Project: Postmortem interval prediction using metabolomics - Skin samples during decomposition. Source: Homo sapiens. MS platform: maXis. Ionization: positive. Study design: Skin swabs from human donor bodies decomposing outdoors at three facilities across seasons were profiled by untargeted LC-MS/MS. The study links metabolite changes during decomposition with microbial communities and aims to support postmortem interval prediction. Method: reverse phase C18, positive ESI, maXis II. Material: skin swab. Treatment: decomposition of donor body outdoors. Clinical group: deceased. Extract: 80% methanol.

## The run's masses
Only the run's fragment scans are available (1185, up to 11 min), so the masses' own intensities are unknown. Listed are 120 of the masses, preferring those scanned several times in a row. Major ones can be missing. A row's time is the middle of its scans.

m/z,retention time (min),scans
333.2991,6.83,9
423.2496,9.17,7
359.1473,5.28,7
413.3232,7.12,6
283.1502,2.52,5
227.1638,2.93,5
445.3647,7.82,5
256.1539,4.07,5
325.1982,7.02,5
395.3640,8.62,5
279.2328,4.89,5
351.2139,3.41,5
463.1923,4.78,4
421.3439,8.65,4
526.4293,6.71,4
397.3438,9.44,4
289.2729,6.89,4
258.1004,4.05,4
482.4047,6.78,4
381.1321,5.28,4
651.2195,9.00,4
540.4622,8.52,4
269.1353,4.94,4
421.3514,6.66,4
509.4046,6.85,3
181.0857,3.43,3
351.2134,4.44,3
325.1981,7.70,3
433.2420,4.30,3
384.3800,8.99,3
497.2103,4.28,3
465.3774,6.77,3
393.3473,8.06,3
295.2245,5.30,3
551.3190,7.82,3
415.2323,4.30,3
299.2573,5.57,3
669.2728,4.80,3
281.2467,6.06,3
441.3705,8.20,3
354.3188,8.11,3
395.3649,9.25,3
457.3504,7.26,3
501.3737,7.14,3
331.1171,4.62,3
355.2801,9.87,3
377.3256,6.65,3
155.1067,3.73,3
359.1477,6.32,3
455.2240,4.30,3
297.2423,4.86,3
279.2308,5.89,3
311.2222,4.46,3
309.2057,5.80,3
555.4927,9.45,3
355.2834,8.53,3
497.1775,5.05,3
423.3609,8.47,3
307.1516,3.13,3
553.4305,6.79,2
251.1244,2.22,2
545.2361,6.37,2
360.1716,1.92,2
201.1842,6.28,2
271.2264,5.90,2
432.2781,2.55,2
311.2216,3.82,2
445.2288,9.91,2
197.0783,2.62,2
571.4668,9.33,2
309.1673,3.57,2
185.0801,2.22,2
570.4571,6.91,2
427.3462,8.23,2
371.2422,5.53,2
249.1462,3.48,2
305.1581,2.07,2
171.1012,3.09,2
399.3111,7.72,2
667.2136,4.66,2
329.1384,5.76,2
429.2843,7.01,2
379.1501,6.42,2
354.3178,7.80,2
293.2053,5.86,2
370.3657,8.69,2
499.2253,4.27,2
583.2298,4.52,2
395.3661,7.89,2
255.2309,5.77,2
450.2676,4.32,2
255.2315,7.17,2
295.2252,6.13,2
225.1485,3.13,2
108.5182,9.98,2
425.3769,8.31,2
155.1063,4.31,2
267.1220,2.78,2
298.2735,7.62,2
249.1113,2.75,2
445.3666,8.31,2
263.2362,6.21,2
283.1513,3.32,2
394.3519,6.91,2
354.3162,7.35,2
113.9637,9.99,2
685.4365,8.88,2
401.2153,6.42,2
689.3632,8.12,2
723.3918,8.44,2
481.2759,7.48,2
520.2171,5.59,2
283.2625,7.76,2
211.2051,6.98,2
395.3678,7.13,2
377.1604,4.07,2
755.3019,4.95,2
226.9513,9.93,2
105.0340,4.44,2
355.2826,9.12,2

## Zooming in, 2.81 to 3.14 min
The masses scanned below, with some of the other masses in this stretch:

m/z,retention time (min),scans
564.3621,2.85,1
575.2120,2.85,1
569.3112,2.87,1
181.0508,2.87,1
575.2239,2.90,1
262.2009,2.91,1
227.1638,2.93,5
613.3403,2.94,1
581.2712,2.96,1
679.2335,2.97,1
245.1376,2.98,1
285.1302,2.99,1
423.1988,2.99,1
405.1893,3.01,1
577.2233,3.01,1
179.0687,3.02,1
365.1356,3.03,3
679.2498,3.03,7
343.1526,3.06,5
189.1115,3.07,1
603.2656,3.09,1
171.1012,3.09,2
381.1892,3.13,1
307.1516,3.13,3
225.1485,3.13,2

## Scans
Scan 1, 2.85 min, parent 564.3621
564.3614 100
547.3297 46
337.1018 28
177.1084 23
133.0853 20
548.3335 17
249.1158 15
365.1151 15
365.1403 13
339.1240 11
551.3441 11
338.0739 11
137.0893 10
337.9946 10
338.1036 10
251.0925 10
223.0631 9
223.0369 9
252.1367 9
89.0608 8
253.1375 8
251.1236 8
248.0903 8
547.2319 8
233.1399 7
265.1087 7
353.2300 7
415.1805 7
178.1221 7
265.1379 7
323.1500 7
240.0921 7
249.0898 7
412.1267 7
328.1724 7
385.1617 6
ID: Ion formula probably C24H54NO13+. A better scan would help confirm this.

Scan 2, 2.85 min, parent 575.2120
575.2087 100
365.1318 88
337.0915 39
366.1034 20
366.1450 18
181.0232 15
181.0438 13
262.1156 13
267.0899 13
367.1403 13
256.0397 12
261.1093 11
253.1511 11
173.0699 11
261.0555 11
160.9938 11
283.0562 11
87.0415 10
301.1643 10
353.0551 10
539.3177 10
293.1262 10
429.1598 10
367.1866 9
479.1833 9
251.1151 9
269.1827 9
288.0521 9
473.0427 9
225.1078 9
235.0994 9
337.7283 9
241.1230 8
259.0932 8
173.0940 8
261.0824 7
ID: Losses from the precursor: C6H10O4 to 429.1598. Ion formula probably C27H36NaO12+. A better scan would help confirm this.

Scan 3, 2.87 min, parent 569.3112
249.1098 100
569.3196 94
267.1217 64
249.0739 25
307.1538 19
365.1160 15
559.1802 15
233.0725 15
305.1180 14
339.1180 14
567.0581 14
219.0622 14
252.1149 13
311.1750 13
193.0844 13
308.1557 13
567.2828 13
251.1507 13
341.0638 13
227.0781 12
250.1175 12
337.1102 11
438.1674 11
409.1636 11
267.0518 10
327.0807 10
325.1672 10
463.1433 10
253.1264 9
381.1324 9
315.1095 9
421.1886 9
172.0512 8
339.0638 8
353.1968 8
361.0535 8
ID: [M+Na]+ of C24H50O13; best candidate, uncertain: dodecaethylene glycol, OCCOCCOCCOCCOCCOCCOCCOCCOCCOCCOCCOCCO. Another ion of the same compound would help confirm this.

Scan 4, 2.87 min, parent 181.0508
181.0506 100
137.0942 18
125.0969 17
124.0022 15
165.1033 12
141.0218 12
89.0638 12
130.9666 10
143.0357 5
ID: Ion formula probably C9H9O4+. A better scan would help confirm this.

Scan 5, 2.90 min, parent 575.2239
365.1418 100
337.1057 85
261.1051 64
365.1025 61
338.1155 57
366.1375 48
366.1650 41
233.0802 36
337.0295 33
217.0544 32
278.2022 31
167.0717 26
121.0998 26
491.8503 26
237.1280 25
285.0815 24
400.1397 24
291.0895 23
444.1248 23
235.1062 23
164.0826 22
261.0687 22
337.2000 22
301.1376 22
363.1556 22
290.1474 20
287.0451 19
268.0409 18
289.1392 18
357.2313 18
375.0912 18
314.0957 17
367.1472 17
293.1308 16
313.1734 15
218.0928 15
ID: Likely formula C31H36O9 ([M+Na]+, ion C31H36NaO9+). A better scan would help confirm this.

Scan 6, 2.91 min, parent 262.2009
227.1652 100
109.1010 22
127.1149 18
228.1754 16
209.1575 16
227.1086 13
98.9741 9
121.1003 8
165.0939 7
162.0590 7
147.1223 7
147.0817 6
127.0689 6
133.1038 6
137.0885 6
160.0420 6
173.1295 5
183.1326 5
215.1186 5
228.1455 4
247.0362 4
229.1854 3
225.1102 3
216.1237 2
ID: Losses from the precursor: H2O + NH3 to 227.1652. Likely formula C13H24O4 ([M+NH4]+, ion C13H28NO4+). A better scan would help confirm this.

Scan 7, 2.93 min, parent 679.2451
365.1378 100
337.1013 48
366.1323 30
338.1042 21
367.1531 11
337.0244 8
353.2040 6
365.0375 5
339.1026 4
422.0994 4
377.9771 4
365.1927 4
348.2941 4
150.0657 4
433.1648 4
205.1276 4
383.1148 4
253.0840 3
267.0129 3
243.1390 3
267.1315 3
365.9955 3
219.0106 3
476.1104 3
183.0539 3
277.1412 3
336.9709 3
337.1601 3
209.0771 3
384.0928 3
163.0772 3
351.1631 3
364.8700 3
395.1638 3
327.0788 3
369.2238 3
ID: Unknown.

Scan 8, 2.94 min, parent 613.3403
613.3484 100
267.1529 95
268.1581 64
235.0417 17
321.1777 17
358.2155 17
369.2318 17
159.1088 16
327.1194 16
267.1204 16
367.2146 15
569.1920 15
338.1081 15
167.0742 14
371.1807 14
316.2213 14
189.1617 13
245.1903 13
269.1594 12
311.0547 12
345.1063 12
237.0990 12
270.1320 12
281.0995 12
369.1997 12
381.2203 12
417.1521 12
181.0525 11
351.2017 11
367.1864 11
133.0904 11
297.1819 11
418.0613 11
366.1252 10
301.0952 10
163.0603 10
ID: Composition C26H54NaO14+; not identified further. Another ion of the same compound would help confirm this.

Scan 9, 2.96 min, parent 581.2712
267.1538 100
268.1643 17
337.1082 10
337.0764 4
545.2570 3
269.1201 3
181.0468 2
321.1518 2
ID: Ion formula probably C31H42NaO9+. A better scan would help confirm this. Some main peaks are unassigned, so the spectrum may be mixed.

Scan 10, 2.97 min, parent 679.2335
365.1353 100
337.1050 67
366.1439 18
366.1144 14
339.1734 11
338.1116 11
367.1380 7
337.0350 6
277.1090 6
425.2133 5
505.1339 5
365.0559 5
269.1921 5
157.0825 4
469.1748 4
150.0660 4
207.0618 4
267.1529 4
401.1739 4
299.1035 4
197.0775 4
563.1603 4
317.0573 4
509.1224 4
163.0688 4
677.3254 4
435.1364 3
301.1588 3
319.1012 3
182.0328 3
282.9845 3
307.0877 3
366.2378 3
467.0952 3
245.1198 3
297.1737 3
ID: Formula candidates: C34H40NaO13+, score 0.09.

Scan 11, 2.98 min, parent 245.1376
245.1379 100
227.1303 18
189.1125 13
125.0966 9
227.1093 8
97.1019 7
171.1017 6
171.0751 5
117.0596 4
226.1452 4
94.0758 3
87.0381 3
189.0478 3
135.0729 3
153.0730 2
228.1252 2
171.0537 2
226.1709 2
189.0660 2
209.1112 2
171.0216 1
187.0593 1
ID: Assigned ions: 227.1303 C12H19O4+, 189.1125 C9H17O4+, 171.1017 C9H15O3+, 125.0966 C8H13O+, 97.1019 C7H13+. Ion formula probably C12H21O5+.

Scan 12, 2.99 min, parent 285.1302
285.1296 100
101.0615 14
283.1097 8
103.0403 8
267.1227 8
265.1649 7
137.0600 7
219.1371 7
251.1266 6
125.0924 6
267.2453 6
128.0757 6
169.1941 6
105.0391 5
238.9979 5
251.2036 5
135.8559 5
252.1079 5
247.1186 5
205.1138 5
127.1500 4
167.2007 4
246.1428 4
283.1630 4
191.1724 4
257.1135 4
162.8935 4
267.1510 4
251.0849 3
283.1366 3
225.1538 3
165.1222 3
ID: Losses from the precursor: H2O to 267.1227. Ion formula probably C12H22NaO6+. Another ion of the same compound would help confirm this.

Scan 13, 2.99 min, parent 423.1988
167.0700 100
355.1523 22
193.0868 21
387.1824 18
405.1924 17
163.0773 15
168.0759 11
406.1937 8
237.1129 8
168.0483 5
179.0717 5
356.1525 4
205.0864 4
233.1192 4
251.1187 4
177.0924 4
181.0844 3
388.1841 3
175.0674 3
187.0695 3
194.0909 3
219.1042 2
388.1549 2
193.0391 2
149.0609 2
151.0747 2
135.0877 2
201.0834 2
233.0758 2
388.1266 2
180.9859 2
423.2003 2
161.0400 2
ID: Losses from the precursor: H2O to 405.1924, 2 H2O to 387.1824. [M+H]+ of C22H30O8; best candidate, uncertain: 5,5'-Dimethoxysecoisolariciresinol, COc1cc(CC(CO)C(CO)Cc2cc(OC)c(O)c(OC)c2)cc(OC)c1O. Class: Dibenzylbutane lignans.
Candidates for C22H30O8 [M+H]+, with the chance of each:
5,5'-Dimethoxysecoisolariciresinol, COc1cc(CC(CO)C(CO)Cc2cc(OC)c(O)c(OC)c2)cc(OC)c1O (0.57)
not listed (0.43)

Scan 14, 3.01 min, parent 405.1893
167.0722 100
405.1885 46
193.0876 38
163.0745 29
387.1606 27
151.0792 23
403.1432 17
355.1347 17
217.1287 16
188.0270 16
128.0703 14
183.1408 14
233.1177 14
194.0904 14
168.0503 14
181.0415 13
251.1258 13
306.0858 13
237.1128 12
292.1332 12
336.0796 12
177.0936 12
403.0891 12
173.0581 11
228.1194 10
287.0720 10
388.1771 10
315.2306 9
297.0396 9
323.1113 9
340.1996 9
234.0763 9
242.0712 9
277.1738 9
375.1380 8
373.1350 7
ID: Elutes with scan 13, and the two masses fit one molecule, C22H30O8, as [M+H]+ there and [M+H-H2O]+ here. The ion is then C22H29O7+.
Candidates for C22H28O7 [M+H]+, with the chance of each:
COc1cc(CCC(=O)CC(O)CCc2cc(OC)c(O)c(OC)c2)ccc1O (0.16)
not listed (0.84)

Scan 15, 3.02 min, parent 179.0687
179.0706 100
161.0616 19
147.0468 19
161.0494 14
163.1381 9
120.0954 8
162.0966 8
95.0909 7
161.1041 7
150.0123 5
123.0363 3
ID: Composition C10H11O3+; not identified further. A better scan would help confirm this.

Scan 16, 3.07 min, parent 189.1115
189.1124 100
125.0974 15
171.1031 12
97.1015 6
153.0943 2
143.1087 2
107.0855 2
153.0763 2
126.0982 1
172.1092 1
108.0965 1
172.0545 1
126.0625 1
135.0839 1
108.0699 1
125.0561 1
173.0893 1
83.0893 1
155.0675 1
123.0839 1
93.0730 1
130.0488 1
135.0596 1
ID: Losses from the precursor: CH2O2 + H2O to 125.0974. Likely formula C9H16O4 ([M+H]+, ion C9H17O4+). A better scan would help confirm this.
Candidates for C9H16O4 [M+H]+, with the chance of each:
Azelaic acid, O=C(O)CCCCCCCC(=O)O (0.36)
not listed (0.64)

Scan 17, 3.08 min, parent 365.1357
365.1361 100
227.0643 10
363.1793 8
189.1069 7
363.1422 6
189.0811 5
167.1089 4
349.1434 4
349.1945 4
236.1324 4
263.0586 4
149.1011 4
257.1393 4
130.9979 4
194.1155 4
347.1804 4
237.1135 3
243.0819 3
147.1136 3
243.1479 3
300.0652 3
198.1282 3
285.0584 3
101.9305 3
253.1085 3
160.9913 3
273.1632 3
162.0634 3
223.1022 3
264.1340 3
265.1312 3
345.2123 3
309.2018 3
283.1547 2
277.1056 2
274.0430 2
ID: Ion formula probably C20H22NaO5+. Another ion of the same compound would help confirm this.

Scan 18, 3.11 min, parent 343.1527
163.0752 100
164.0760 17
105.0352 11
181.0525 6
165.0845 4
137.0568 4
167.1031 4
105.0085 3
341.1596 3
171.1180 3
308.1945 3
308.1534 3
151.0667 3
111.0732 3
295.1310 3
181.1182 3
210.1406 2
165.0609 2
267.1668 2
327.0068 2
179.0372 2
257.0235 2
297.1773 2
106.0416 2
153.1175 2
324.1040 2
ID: [M+H]+ of C20H22O5; best candidate, uncertain: Di(propylene glycol) dibenzoate, CC(COCC(C)OC(=O)c1ccccc1)OC(=O)c1ccccc1. A better scan would help confirm this.
Candidates for C20H22O5 [M+H]+, with the chance of each:
Di(propylene glycol) dibenzoate, CC(COCC(C)OC(=O)c1ccccc1)OC(=O)c1ccccc1 (0.59)
2-(2-benzoyloxypropoxy)propyl benzoate, CC(COC(=O)c1ccccc1)OCC(C)OC(=O)c1ccccc1 (0.07)
3-(3-benzoyloxypropoxy)propyl benzoate, O=C(OCCCOCCCOC(=O)c1ccccc1)c1ccccc1 (0.05)
not listed (0.29)

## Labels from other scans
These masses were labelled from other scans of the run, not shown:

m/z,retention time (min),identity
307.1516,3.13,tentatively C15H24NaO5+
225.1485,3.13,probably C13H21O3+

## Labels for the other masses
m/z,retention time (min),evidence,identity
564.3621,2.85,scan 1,tentatively C24H54NO13+
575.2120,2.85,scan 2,tentatively C27H36NaO12+
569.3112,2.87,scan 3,"tentatively dodecaethylene glycol, C24H50O13 [M+Na]+, usually a lab contaminant"
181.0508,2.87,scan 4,tentatively C9H9O4+
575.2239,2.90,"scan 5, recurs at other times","probably C31H36O9 [M+Na]+ (perhaps background, or a peak's tail)"
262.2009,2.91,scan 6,probably C13H24O4 [M+NH4]+
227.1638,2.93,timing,probably [M+H-H2O]+ of the molecule that gives 262.2009 (C13H24O4)
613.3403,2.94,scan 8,probably C26H54NaO14+
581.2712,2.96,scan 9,tentatively C31H42NaO9+ (the spectrum may be mixed)
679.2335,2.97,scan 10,no label
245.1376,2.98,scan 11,tentatively C12H21O5+
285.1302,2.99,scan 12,tentatively C12H22NaO6+
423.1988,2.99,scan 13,"tentatively 5,5'-Dimethoxysecoisolariciresinol, C22H30O8 [M+H]+"
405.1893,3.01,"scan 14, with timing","probably [M+H-H2O]+ of the molecule that gives 423.1988 (tentatively 5,5'-Dimethoxysecoisolariciresinol)"
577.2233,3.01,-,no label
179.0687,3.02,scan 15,probably C10H11O3+
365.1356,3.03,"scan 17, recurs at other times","tentatively C20H22NaO5+ (perhaps background, or a peak's tail)"
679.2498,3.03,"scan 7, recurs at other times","no label (perhaps background, or a peak's tail)"
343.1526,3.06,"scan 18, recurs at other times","tentatively Di(propylene glycol) dibenzoate, C20H22O5 [M+H]+, usually a lab contaminant (perhaps background, or a peak's tail)"
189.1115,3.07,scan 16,probably C9H16O4 [M+H]+
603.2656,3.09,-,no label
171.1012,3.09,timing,probably [M+H-H2O]+ of the molecule that gives 189.1115 (C9H16O4)
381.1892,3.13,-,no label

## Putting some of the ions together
- At 2.91 min, 2 masses probably come from one molecule, C13H24O4: 262.2009 [M+NH4]+ and 227.1638 [M+H-H2O]+.
- At 2.99 min, 2 masses probably come from one molecule, tentatively 5,5'-Dimethoxysecoisolariciresinol (C22H30O8): 423.1988 [M+H]+ and 405.1893 [M+H-H2O]+.
- At 3.07 min, 2 masses probably come from one molecule, C9H16O4: 189.1115 [M+H]+ and 171.1012 [M+H-H2O]+.